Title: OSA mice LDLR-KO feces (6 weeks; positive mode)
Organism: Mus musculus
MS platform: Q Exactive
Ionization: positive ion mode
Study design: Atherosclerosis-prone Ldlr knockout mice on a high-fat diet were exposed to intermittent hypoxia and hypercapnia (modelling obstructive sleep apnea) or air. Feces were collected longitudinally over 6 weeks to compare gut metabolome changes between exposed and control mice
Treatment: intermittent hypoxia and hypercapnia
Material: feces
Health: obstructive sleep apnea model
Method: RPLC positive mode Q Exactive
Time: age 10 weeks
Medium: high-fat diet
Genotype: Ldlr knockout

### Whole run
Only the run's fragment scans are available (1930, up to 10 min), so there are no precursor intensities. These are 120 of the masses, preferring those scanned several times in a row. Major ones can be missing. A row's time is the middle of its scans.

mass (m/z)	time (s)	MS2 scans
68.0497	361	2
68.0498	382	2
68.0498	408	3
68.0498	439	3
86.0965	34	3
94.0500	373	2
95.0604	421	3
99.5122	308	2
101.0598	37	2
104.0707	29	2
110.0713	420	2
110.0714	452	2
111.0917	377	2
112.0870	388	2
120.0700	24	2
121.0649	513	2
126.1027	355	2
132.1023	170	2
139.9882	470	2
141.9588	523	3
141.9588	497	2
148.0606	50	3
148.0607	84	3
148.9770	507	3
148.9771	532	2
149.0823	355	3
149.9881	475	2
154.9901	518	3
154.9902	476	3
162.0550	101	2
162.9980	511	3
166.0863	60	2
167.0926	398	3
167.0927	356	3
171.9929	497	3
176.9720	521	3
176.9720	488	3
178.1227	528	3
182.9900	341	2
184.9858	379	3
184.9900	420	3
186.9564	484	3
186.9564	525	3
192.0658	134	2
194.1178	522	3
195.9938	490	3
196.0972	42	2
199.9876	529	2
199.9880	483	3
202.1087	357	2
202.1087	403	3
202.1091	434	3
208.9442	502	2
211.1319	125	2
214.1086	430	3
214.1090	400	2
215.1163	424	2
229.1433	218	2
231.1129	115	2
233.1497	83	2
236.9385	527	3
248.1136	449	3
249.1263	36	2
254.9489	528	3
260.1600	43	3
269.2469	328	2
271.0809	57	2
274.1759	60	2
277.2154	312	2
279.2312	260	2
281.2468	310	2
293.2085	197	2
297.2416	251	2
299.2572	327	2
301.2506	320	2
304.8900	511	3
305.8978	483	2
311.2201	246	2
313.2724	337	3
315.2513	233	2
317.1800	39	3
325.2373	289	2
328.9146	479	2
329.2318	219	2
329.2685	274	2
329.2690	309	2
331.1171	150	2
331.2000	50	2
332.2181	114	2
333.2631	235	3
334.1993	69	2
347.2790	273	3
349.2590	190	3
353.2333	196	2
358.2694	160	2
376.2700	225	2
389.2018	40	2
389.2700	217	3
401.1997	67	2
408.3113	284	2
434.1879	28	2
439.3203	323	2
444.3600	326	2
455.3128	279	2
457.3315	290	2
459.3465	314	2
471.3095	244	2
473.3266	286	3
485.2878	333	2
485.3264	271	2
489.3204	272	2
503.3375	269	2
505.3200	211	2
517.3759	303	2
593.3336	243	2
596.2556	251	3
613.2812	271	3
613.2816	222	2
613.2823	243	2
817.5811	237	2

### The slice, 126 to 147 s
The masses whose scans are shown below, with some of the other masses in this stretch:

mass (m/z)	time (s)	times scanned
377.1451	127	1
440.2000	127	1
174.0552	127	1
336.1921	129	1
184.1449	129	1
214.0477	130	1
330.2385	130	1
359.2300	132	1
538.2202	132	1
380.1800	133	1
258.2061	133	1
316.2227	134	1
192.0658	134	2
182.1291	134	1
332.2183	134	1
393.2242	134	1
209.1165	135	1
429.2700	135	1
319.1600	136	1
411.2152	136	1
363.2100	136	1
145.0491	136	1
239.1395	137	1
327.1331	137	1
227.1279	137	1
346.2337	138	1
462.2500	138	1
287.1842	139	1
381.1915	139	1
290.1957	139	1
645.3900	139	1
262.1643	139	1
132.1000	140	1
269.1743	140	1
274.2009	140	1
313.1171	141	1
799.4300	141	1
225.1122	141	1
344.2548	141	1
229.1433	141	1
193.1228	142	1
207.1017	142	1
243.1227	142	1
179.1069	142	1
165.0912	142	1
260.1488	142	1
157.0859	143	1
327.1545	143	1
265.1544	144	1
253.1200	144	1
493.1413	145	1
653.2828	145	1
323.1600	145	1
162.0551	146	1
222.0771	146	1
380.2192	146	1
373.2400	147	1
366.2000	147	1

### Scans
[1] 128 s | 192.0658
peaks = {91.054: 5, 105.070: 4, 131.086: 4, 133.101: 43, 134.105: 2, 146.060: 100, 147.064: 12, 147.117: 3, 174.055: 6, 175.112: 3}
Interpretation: Likely formula C10H9NO3 ([M+H]+, ion C10H10NO3+). Confidence 0.99.
Annotated peaks:
m/z 91.054 C7H7+ (C3H3NO3 lost)
m/z 146.060 C9H8NO+ (CH2O2 lost)
m/z 174.055 C10H8NO2+ (H2O lost)
Ranked candidates for C10H9NO3 [M+H]+:
5-hydroxyindole-3-acetic acid, O=C(O)Cc1c[nH]c2ccc(O)cc12, p=43%
(2-oxo-2,3-dihydro-1H-indol-3-yl)acetic acid, O=C(O)CC1C(O)=Nc2ccccc21, p=12%
none of these, p=45%

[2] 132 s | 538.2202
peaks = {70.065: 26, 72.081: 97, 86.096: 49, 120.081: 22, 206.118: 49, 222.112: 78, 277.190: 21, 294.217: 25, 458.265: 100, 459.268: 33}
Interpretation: Likely formula C25H35N3O8S ([M+H]+, ion C25H36N3O8S+). Confidence 0.91.
Annotated peaks:
m/z 70.065 C4H8N+
m/z 72.081 C4H10N+
m/z 86.096 C5H12N+
m/z 120.081 C8H10N+
m/z 206.118 C12H16NO2+
m/z 222.112 C12H16NO3+
m/z 277.190 C16H25N2O2+
m/z 294.217 C16H28N3O2+
m/z 458.265 C25H36N3O5+ (SO3 lost)

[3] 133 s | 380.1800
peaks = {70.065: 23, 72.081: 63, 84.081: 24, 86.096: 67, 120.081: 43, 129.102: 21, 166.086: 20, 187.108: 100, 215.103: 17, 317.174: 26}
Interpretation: Tentatively Asp-Val-Phe, CC(C)C(NC(=O)C(N)CC(=O)O)C(=O)NC(Cc1ccccc1)C(=O)O or a related isomer (C18H25N3O6, [M+H]+). Confidence 0.61. Class: Polypeptides.
Annotated peaks:
m/z 70.065 C4H8N+
m/z 72.081 C4H10N+
m/z 84.081 C5H10N+
m/z 86.096 C5H12N+
m/z 120.081 C8H10N+
m/z 129.102 C6H13N2O+
m/z 166.086 C9H12NO2+
m/z 187.108 C8H15N2O3+ (C10H11NO3 lost)
m/z 215.103 C9H15N2O4+ (C9H11NO2 lost)
m/z 317.174 C17H23N3O3+•

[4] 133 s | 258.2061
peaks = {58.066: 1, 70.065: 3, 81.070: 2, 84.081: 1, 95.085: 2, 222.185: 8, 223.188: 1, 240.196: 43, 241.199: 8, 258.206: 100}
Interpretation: Likely formula C14H27NO3 ([M+H]+, ion C14H28NO3+). Confidence 0.95.
Annotated peaks:
m/z 70.065 C4H8N+ (C10H20O3 lost)
m/z 95.085 C7H11+ (C7H17NO3 lost)
m/z 222.185 C14H24NO+ (2 H2O lost)
m/z 240.196 C14H26NO2+ (H2O lost)
m/z 258.206 C14H28NO3+ precursor
Ranked candidates for C14H27NO3 [M+H]+:
CC1NC(CCCCCCCC(=O)O)CCC1O, p=21%
none of these, p=79%

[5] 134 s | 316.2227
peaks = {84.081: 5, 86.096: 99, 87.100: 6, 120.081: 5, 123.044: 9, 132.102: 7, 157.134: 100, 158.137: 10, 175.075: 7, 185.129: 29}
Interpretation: Likely formula C15H29N3O4 ([M+H]+, ion C15H30N3O4+). Confidence 0.99.
Annotated peaks:
m/z 84.081 C5H10N+
m/z 86.096 C5H12N+
m/z 120.081 C8H10N+
m/z 123.044 C7H7O2+
m/z 132.102 C6H14NO2+ (C9H16N2O2 lost)
m/z 157.134 C8H17N2O+ (C7H13NO3 lost)
m/z 185.129 C9H17N2O2+ (C6H13NO2 lost)
Ranked candidates for C15H29N3O4 [M+H]+:
Ala-Ile-Ile, CCC(C)C(NC(=O)C(NC(=O)C(C)N)C(C)CC)C(=O)O, p=8%
Ala-Ile-Leu, CCC(C)C(NC(=O)C(C)N)C(=O)NC(CC(C)C)C(=O)O, p=6%
Ala-Leu-Ile, CCC(C)C(NC(=O)C(CC(C)C)NC(=O)C(C)N)C(=O)O, p=5%
Ala-Leu-Leu, CC(C)CC(NC(=O)C(CC(C)C)NC(=O)C(C)N)C(=O)O, p=3%
none of these, p=78%

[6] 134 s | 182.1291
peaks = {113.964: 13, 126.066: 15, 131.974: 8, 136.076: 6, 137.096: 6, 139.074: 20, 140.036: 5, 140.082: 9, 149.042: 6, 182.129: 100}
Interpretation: Likely formula C9H15N3O ([M+H]+, ion C9H16N3O+). Confidence 0.78.
Annotated peaks:
m/z 126.066 C5H8N3O+ (C4H8 lost)
m/z 136.076 C8H10NO+ (CH6N2 lost)
m/z 139.074 C6H9N3O+•
m/z 140.082 C6H10N3O+ (C3H6 lost)
m/z 182.129 C9H16N3O+ precursor

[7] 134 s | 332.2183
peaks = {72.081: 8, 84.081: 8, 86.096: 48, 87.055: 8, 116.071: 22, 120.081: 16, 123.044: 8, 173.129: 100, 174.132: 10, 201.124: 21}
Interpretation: Tentatively Ser-Ile-Leu, CCC(C)C(NC(=O)C(N)CO)C(=O)NC(CC(C)C)C(=O)O or a related isomer (C15H29N3O5, [M+H]+). Confidence 0.51. Class: Carboxylic acids and derivatives.
Annotated peaks:
m/z 72.081 C4H10N+
m/z 84.081 C5H10N+
m/z 86.096 C5H12N+
m/z 87.055 C3H7N2O+
m/z 116.071 C5H10NO2+
m/z 120.081 C8H10N+
m/z 123.044 C7H7O2+
m/z 173.129 C8H17N2O2+ (C7H13NO3 lost)
m/z 201.124 C9H17N2O3+ (C6H13NO2 lost)

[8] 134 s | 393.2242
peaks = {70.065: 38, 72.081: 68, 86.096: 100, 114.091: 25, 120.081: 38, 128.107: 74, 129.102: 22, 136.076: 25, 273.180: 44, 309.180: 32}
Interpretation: By mass alone: 120.081 C8H10N+, 86.096 C5H12N+, 72.081 C4H10N+, 70.065 C4H8N+. Ranked ion formulas (unconfirmed): C17H33N2O8+ 0.40.

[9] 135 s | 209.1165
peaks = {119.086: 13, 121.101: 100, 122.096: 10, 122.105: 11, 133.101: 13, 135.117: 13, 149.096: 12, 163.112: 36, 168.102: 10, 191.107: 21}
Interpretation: Likely formula C12H16O3 ([M+H]+, ion C12H17O3+). Confidence 0.82.
Annotated peaks:
m/z 119.086 C9H11+ (C3H6O3 lost)
m/z 133.101 C10H13+ (C2H4O3 lost)
m/z 135.117 C10H15+ (C2H2O3 lost)
m/z 149.096 C10H13O+ (C2H4O2 lost)
m/z 163.112 C11H15O+ (CH2O2 lost)
m/z 191.107 C12H15O2+ (H2O lost)

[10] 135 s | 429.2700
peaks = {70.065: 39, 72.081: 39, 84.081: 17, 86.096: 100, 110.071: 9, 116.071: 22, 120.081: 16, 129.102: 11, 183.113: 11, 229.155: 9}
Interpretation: Likely formula C20H36N4O6 ([M+H]+, ion C20H37N4O6+). Confidence 0.94.
Annotated peaks:
m/z 70.065 C4H8N+
m/z 72.081 C4H10N+
m/z 84.081 C5H10N+
m/z 86.096 C5H12N+
m/z 110.071 C5H8N3+
m/z 116.071 C5H10NO2+
m/z 120.081 C8H10N+
m/z 129.102 C6H13N2O+
m/z 183.113 C9H15N2O2+
m/z 229.155 C11H21N2O3+

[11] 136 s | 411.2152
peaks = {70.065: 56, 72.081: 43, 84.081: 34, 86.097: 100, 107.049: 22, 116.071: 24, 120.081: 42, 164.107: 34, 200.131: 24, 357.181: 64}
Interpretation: Ion formula probably C20H31N2O7+. A better scan would help confirm this. Confidence 0.64.
Annotated peaks:
m/z 70.065 C4H8N+
m/z 72.081 C4H10N+
m/z 84.081 C5H10N+
m/z 86.097 C5H12N+
m/z 107.049 C7H7O+
m/z 116.071 C5H10NO2+
m/z 120.081 C8H10N+
m/z 164.107 C10H14NO+
m/z 200.131 C13H16N2+•
m/z 357.181 C20H25N2O4+ (3 H2O lost)

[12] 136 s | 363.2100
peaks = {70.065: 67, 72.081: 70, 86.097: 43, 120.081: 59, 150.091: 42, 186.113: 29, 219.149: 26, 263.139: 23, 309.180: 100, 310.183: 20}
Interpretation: Neutral losses: 3 H2O to 309.180. By mass alone: 120.081 C8H10N+, 86.097 C5H12N+, 72.081 C4H10N+, 70.065 C4H8N+.

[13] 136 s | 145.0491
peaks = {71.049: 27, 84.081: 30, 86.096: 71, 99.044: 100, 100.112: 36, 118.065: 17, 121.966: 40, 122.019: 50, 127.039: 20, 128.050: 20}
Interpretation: Neutral losses: H2O to 127.039, CH2O2 to 99.044, C2H2O3 to 71.049.

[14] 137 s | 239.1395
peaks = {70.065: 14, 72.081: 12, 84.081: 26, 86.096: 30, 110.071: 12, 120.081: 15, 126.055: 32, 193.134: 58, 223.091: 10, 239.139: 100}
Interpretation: Likely formula C12H18N2O3 ([M+H]+, ion C12H19N2O3+). Confidence 0.72.
Annotated peaks:
m/z 70.065 C4H8N+ (C8H11NO3 lost)
m/z 72.081 C4H10N+ (C8H9NO3 lost)
m/z 84.081 C5H10N+ (C7H9NO3 lost)
m/z 86.096 C5H12N+ (C7H7NO3 lost)
m/z 120.081 C8H10N+ (C4H9NO3 lost)
m/z 126.055 C6H8NO2+ (C6H11NO lost)
m/z 193.134 C11H17N2O+ (CH2O2 lost)
m/z 239.139 C12H19N2O3+ precursor

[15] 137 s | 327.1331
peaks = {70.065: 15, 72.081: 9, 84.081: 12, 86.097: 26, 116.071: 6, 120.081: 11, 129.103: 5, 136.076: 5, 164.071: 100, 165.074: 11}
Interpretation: The ion at 164.071 would be the monomer if this is a proton-bound dimer. By mass alone: 120.081 C8H10N+, 116.071 C5H10NO2+, 86.097 C5H12N+, 84.081 C5H10N+, 72.081 C4H10N+, 70.065 C4H8N+.

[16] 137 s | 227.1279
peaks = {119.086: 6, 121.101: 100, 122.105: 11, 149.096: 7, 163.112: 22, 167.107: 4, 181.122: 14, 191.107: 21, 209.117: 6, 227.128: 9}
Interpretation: The ion is C12H19O4+. Confidence 1.00.
Annotated peaks:
m/z 119.086 C9H11+ (C3H8O4 lost)
m/z 149.096 C10H13O+ (C2H6O3 lost)
m/z 163.112 C11H15O+ (CH2O2 + H2O lost)
m/z 167.107 C10H15O2+ (C2H4O2 lost)
m/z 181.122 C11H17O2+ (CH2O2 lost)
m/z 191.107 C12H15O2+ (2 H2O lost)
m/z 209.117 C12H17O3+ (H2O lost)
m/z 227.128 C12H19O4+ precursor

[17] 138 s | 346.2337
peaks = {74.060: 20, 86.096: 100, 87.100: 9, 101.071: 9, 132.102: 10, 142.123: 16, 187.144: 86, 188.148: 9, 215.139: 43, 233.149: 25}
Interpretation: Likely formula C16H31N3O5 ([M+H]+, ion C16H32N3O5+). Confidence 0.98. Class: Polypeptides.
Annotated peaks:
m/z 74.060 C3H8NO+
m/z 86.096 C5H12N+
m/z 101.071 C4H9N2O+
m/z 132.102 C6H14NO2+
m/z 142.123 C8H16NO+
m/z 187.144 C9H19N2O2+ (C7H13NO3 lost)
m/z 215.139 C10H19N2O3+ (C6H13NO2 lost)
m/z 233.149 C10H21N2O4+ (C6H11NO lost)
Ranked candidates for C16H31N3O5 [M+H]+:
Thr-Ile-Ile, CCC(C)C(NC(=O)C(NC(=O)C(N)C(C)O)C(C)CC)C(=O)O, p=13%
Thr-Ile-Leu, CCC(C)C(NC(=O)C(N)C(C)O)C(=O)NC(CC(C)C)C(=O)O, p=7%
Thr-Leu-Ile, CCC(C)C(NC(=O)C(CC(C)C)NC(=O)C(N)C(C)O)C(=O)O, p=5%
none of these, p=75%

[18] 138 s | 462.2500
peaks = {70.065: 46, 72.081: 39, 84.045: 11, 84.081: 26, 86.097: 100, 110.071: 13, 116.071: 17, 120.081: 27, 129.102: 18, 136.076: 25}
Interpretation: By mass alone: 120.081 C8H10N+, 116.071 C5H10NO2+, 86.097 C5H12N+, 84.081 C5H10N+, 84.045 C4H6NO+, 72.081 C4H10N+, 70.065 C4H8N+.

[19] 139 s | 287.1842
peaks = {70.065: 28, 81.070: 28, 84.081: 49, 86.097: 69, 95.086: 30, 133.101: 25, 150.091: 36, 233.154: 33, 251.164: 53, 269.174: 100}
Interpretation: Neutral losses: H2O to 269.174, 2 H2O to 251.164, 3 H2O to 233.154. By mass alone: 133.101 C10H13+, 95.086 C7H11+, 86.097 C5H12N+, 84.081 C5H10N+, 81.070 C6H9+, 70.065 C4H8N+.

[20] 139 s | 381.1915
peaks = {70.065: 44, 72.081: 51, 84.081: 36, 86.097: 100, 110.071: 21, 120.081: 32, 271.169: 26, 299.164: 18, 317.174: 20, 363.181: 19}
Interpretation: Neutral losses: H2O to 363.181, CH2O2 + H2O to 317.174. Ranked ion formulas (unconfirmed): C21H25N4O3+ 0.60. The first would be C21H24N4O3 as [M+H]+. Under C21H25N4O3+: fragment formulas: 363.181 C21H23N4O2+, 299.164 C19H23O3+, 271.169 C18H23O2+, 120.081 C8H10N+, 110.071 C5H8N3+, 86.097 C5H12N+, 84.081 C5H10N+, 72.081 C4H10N+, 70.065 C4H8N+.

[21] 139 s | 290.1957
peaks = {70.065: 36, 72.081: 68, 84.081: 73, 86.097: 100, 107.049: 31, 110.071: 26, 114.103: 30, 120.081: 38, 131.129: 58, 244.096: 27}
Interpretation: Ion formula probably C14H28NO5+. The call may need more than this one scan. Confidence 0.52.
Annotated peaks:
m/z 107.049 C7H7O+

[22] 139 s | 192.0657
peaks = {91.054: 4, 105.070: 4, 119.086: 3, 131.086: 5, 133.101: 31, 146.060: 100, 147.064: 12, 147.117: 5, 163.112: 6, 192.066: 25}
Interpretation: Likely formula C10H9NO3 ([M+H]+, ion C10H10NO3+). Confidence 0.99.
Annotated peaks:
m/z 146.060 C9H8NO+ (CH2O2 lost)
m/z 192.066 C10H10NO3+ precursor
Ranked candidates for C10H9NO3 [M+H]+:
5-hydroxyindole-3-acetic acid, O=C(O)Cc1c[nH]c2ccc(O)cc12, p=43%
(2-oxo-2,3-dihydro-1H-indol-3-yl)acetic acid, O=C(O)CC1C(O)=Nc2ccccc21, p=12%
none of these, p=45%

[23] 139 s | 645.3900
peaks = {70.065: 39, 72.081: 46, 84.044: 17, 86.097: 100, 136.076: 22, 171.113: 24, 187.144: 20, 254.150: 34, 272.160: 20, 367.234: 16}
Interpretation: By mass alone: 86.097 C5H12N+, 84.044 C4H6NO+, 72.081 C4H10N+, 70.065 C4H8N+.

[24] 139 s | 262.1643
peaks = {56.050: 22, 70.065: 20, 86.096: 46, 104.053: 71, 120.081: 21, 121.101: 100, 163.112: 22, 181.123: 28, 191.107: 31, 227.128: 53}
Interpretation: The ion is C12H24NO5+. Confidence 0.99.
Annotated peaks:
m/z 163.112 C11H15O+
m/z 181.123 C11H17O2+
m/z 191.107 C12H15O2+
m/z 227.128 C12H19O4+ (H2O + NH3 lost)

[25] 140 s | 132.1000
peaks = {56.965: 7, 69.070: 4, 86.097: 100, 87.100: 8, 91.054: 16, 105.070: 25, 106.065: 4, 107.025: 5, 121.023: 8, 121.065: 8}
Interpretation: By mass alone: 86.097 C5H12N+.

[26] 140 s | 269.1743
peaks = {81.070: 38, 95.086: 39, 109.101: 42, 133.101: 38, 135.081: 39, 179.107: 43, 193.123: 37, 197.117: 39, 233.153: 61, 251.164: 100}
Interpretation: Neutral losses: H2O to 251.164, 2 H2O to 233.153. By mass alone: 133.101 C10H13+, 109.101 C8H13+, 95.086 C7H11+, 81.070 C6H9+.

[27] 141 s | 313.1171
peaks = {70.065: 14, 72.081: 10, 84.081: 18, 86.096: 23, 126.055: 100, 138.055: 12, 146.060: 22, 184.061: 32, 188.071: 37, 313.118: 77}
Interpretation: Likely formula C17H16N2O4 ([M+H]+, ion C17H17N2O4+). Confidence 0.99.
Annotated peaks:
m/z 70.065 C4H8N+
m/z 72.081 C4H10N+
m/z 84.081 C5H10N+
m/z 126.055 C6H8NO2+ (C11H9NO2 lost)
m/z 138.055 C7H8NO2+ (C10H9NO2 lost)
m/z 146.060 C9H8NO+ (C8H9NO3 lost)
m/z 184.061 C8H10NO4+ (C9H7N lost)
m/z 188.071 C11H10NO2+ (C6H7NO2 lost)
m/z 313.118 C17H17N2O4+ precursor
Ranked candidates for C17H16N2O4 [M+H]+:
Calipyridone C, Cc1cc(O)cc(=O)n1C(Cc1c[nH]c2ccccc12)C(=O)O, p=50%
2-(2,6-dihydroxyanilino)-3-(1H-indol-3-yl)propanoic acid, O=C(O)C(Cc1c[nH]c2ccccc12)Nc1c(O)cccc1O, p=3%
none of these, p=47%

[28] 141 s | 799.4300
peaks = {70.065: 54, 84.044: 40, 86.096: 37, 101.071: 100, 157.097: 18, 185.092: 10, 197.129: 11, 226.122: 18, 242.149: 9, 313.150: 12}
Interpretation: Likely formula C34H58N10O12 ([M+H]+, ion C34H59N10O12+). Confidence 0.92.
Annotated peaks:
m/z 70.065 C4H8N+
m/z 84.044 C4H6NO+
m/z 86.096 C5H12N+
m/z 101.071 C4H9N2O+
m/z 157.097 C7H13N2O2+
m/z 185.092 C8H13N2O3+
m/z 197.129 C10H17N2O2+
m/z 226.122 C15H16NO+

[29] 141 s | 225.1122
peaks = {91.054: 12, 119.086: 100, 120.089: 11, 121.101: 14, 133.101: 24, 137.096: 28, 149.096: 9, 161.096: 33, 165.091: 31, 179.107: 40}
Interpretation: The ion is C12H17O4+. Confidence 1.00.
Annotated peaks:
m/z 91.054 C7H7+ (C5H10O4 lost)
m/z 119.086 C9H11+ (C3H6O4 lost)
m/z 133.101 C10H13+ (C2H4O4 lost)
m/z 137.096 C9H13O+ (C3H4O3 lost)
m/z 149.096 C10H13O+ (C2H4O3 lost)
m/z 161.096 C11H13O+ (CH2O2 + H2O lost)
m/z 165.091 C10H13O2+ (C2H4O2 lost)
m/z 179.107 C11H15O2+ (CH2O2 lost)

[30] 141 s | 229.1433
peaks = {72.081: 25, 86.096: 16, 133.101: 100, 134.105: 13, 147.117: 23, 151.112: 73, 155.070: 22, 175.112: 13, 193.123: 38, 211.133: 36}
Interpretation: Neutral losses: H2O to 211.133, 2 H2O to 193.123, 3 H2O to 175.112. By mass alone: 86.096 C5H12N+, 72.081 C4H10N+.

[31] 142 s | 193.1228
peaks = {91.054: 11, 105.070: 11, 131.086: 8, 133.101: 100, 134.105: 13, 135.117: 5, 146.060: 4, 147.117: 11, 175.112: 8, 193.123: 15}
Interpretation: The ion is C12H17O2+. Confidence 1.00.
Annotated peaks:
m/z 91.054 C7H7+ (C5H10O2 lost)
m/z 105.070 C8H9+ (C4H8O2 lost)
m/z 131.086 C10H11+ (C2H6O2 lost)
m/z 133.101 C10H13+ (C2H4O2 lost)
m/z 135.117 C10H15+ (C2H2O2 lost)
m/z 147.117 C11H15+ (CH2O2 lost)
m/z 175.112 C12H15O+ (H2O lost)
m/z 193.123 C12H17O2+ precursor

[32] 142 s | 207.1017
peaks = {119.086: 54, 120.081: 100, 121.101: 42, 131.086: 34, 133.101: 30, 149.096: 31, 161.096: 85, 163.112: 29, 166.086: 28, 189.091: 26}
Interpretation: Neutral losses: H2O to 189.091, CO2 to 163.112, CH2O2 to 161.096, C2H2O3 to 133.101. By mass alone: 133.101 C10H13+, 131.086 C10H11+, 119.086 C9H11+.

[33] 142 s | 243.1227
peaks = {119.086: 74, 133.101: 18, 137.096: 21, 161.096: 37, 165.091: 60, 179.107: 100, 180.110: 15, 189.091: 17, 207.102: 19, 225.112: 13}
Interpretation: Level 4: C12H19O5+.
Annotated peaks:
m/z 119.086 C9H11+ (C3H8O5 lost)
m/z 133.101 C10H13+ (C2H6O5 lost)
m/z 137.096 C9H13O+ (C3H6O4 lost)
m/z 161.096 C11H13O+
m/z 165.091 C10H13O2+ (C2H6O3 lost)
m/z 179.107 C11H15O2+ (CH2O2 + H2O lost)
m/z 189.091 C12H13O2+ (3 H2O lost)
m/z 207.102 C12H15O3+ (2 H2O lost)
m/z 225.112 C12H17O4+ (H2O lost)

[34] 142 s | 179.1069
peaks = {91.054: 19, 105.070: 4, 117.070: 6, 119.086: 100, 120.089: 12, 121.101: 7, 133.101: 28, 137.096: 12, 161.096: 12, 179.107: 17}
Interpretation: The ion is C11H15O2+. Confidence 1.00.
Annotated peaks:
m/z 91.054 C7H7+ (C4H8O2 lost)
m/z 105.070 C8H9+ (C3H6O2 lost)
m/z 117.070 C9H9+ (C2H6O2 lost)
m/z 119.086 C9H11+ (C2H4O2 lost)
m/z 133.101 C10H13+ (CH2O2 lost)
m/z 137.096 C9H13O+ (C2H2O lost)
m/z 161.096 C11H13O+ (H2O lost)
m/z 179.107 C11H15O2+ precursor

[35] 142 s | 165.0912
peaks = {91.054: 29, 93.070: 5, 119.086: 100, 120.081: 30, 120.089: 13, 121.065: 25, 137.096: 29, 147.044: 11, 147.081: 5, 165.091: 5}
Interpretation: Neutral losses: CO to 137.096, CH2O2 to 119.086. By mass alone: 120.081 C8H10N+, 119.086 C9H11+, 91.054 C7H7+.

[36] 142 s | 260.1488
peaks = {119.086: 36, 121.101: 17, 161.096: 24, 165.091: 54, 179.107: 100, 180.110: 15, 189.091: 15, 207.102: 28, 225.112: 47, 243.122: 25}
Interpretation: Likely formula C12H18O5 ([M+NH4]+, ion C12H22NO5+). Confidence 0.99.
Annotated peaks:
m/z 119.086 C9H11+
m/z 161.096 C11H13O+
m/z 165.091 C10H13O2+
m/z 179.107 C11H15O2+
m/z 189.091 C12H13O2+
m/z 207.102 C12H15O3+ (2 H2O + NH3 lost)
m/z 225.112 C12H17O4+ (H2O + NH3 lost)
m/z 243.122 C12H19O5+ (NH3 lost)

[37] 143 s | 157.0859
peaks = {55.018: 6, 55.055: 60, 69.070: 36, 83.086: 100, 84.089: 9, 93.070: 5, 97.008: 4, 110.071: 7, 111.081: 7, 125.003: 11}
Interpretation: The ion is C8H13O3+. Confidence 1.00.
Annotated peaks:
m/z 55.018 C3H3O+ (C5H10O2 lost)
m/z 55.055 C4H7+ (C4H6O3 lost)
m/z 69.070 C5H9+ (C3H4O3 lost)
m/z 83.086 C6H11+ (C2H2O3 lost)
m/z 93.070 C7H9+ (CH2O2 + H2O lost)
m/z 111.081 C7H11O+ (CH2O2 lost)

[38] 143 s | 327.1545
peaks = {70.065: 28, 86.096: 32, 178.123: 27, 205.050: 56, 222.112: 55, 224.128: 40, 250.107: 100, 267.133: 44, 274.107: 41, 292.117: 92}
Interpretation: Ion formula probably C15H23N2O6+. Confidence 0.52.
Annotated peaks:
m/z 70.065 C4H8N+
m/z 86.096 C5H12N+
m/z 178.123 C11H16NO+ (C4H7NO5 lost)
m/z 222.112 C12H16NO3+ (C3H7NO3 lost)
m/z 224.128 C12H18NO3+ (C3H5NO3 lost)
m/z 250.107 C13H16NO4+ (C2H7NO2 lost)
m/z 267.133 C13H19N2O4+ (C2H4O2 lost)
m/z 274.107 C15H16NO4+ (2 H2O + NH3 lost)
m/z 292.117 C15H18NO5+ (H2O + NH3 lost)

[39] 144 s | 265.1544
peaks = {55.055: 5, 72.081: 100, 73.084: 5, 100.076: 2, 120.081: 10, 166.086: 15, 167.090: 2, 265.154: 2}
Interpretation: Valylphenylalanine, C14H20N2O3, [M+H]+, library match (level 2). SMILES CC(C)C(N)C(=O)NC(Cc1ccccc1)C(=O)O. Belongs to Organic acids and derivatives > Carboxylic acids and derivatives.
Annotated peaks:
m/z 55.055 C4H7+
m/z 72.081 C4H10N+ valine immonium
m/z 100.076 C5H10NO+ from *C(=O)C(N)C(C)C
m/z 120.081 C8H10N+ phenylalanine immonium
m/z 166.086 C9H12NO2+ from *NC(Cc1ccccc1)C(=O)O
m/z 265.154 C14H21N2O3+ precursor

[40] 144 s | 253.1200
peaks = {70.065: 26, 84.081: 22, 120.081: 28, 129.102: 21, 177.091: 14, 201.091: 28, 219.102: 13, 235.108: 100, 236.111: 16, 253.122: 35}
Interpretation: Ion formula probably C12H17N2O4+. The call may need more than this one scan. Confidence 0.75.
Annotated peaks:
m/z 70.065 C4H8N+ (C8H9NO4 lost)
m/z 84.081 C5H10N+ (C7H7NO4 lost)
m/z 120.081 C8H10N+ (C4H7NO4 lost)
m/z 129.102 C6H13N2O+ (C6H4O3 lost)
m/z 177.091 C11H13O2+ (CH4N2O2 lost)
m/z 235.108 C12H15N2O3+ (H2O lost)
Ranked candidates for C12H16N2O4 [M+H]+:
3-methyl-2-[(2-pyridin-3-yloxyacetyl)amino]butanoic acid, CC(C)C(NC(=O)COc1cccnc1)C(=O)O, p=11%
none of these, p=89%

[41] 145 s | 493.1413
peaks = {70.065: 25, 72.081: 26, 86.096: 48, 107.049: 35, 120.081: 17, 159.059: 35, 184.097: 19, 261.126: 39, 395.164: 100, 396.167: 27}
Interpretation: Neutral losses: H3PO4 to 395.164. By mass alone: 120.081 C8H10N+, 86.096 C5H12N+, 72.081 C4H10N+, 70.065 C4H8N+.

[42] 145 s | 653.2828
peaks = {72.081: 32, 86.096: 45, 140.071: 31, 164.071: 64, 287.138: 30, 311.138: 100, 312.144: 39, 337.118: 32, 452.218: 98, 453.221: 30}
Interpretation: By mass alone: 86.096 C5H12N+, 72.081 C4H10N+.

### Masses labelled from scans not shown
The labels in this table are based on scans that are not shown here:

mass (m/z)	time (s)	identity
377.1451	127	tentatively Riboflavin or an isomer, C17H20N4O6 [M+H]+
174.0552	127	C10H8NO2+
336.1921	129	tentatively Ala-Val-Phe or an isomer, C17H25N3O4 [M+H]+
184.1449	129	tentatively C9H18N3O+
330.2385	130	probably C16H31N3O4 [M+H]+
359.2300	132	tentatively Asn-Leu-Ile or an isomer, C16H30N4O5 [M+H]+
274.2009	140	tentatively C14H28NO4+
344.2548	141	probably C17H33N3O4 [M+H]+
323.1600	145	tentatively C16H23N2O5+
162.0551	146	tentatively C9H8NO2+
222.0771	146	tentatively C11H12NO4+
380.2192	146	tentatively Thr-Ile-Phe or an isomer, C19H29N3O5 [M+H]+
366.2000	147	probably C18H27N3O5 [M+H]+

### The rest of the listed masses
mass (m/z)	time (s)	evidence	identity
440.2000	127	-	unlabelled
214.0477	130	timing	probably [M+Na]+ of the molecule that gives 192.0658 (C10H9NO3)
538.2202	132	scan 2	probably C25H35N3O8S [M+H]+
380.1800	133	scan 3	tentatively Asp-Val-Phe or an isomer, C18H25N3O6 [M+H]+
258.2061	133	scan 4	probably C14H27NO3 [M+H]+
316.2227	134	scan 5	probably C15H29N3O4 [M+H]+
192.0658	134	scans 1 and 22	probably C10H9NO3 [M+H]+
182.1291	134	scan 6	probably C9H15N3O [M+H]+
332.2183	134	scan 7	tentatively Ser-Ile-Leu or an isomer, C15H29N3O5 [M+H]+
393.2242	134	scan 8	unlabelled
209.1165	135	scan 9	probably C12H16O3 [M+H]+
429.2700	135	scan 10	probably C20H36N4O6 [M+H]+
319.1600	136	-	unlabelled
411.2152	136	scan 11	tentatively C20H31N2O7+
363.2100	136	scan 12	unlabelled
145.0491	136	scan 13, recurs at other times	unlabelled (perhaps background, or a peak's tail)
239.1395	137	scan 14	probably C12H18N2O3 [M+H]+
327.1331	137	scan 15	unlabelled
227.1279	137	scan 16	C12H19O4+
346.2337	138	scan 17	probably C16H31N3O5 [M+H]+
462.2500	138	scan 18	unlabelled
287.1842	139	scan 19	unlabelled
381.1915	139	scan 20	unlabelled
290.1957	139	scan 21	tentatively C14H28NO5+
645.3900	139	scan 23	unlabelled
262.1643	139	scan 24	C12H24NO5+
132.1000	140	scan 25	unlabelled
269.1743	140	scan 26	unlabelled
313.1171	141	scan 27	probably C17H16N2O4 [M+H]+
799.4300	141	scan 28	probably C34H58N10O12 [M+H]+
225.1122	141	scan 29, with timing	probably [M+H-H2O]+ of the molecule that gives 260.1488 (C12H18O5)
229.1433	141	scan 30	unlabelled
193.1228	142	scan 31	C12H17O2+
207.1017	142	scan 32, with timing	probably [M+H-2H2O]+ of the molecule that gives 260.1488 (C12H18O5)
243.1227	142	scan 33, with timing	probably [M+H]+ of the molecule that gives 260.1488 (C12H18O5)
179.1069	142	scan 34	C11H15O2+
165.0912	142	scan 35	unlabelled
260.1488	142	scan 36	probably C12H18O5 [M+NH4]+
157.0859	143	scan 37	C8H13O3+
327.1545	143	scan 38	tentatively C15H23N2O6+
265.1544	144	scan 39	putatively Valylphenylalanine, C14H20N2O3 [M+H]+
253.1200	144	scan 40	tentatively C12H17N2O4+
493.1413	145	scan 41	unlabelled
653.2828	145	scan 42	unlabelled
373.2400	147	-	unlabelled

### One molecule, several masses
- At 134 s, 2 masses probably come from one molecule, C10H9NO3: 192.0658 [M+H]+ and 214.0477 [M+Na]+.
- At 142 s, 4 masses probably come from one molecule, C12H18O5: 260.1488 [M+NH4]+, 243.1227 [M+H]+, 225.1122 [M+H-H2O]+ and 207.1017 [M+H-2H2O]+.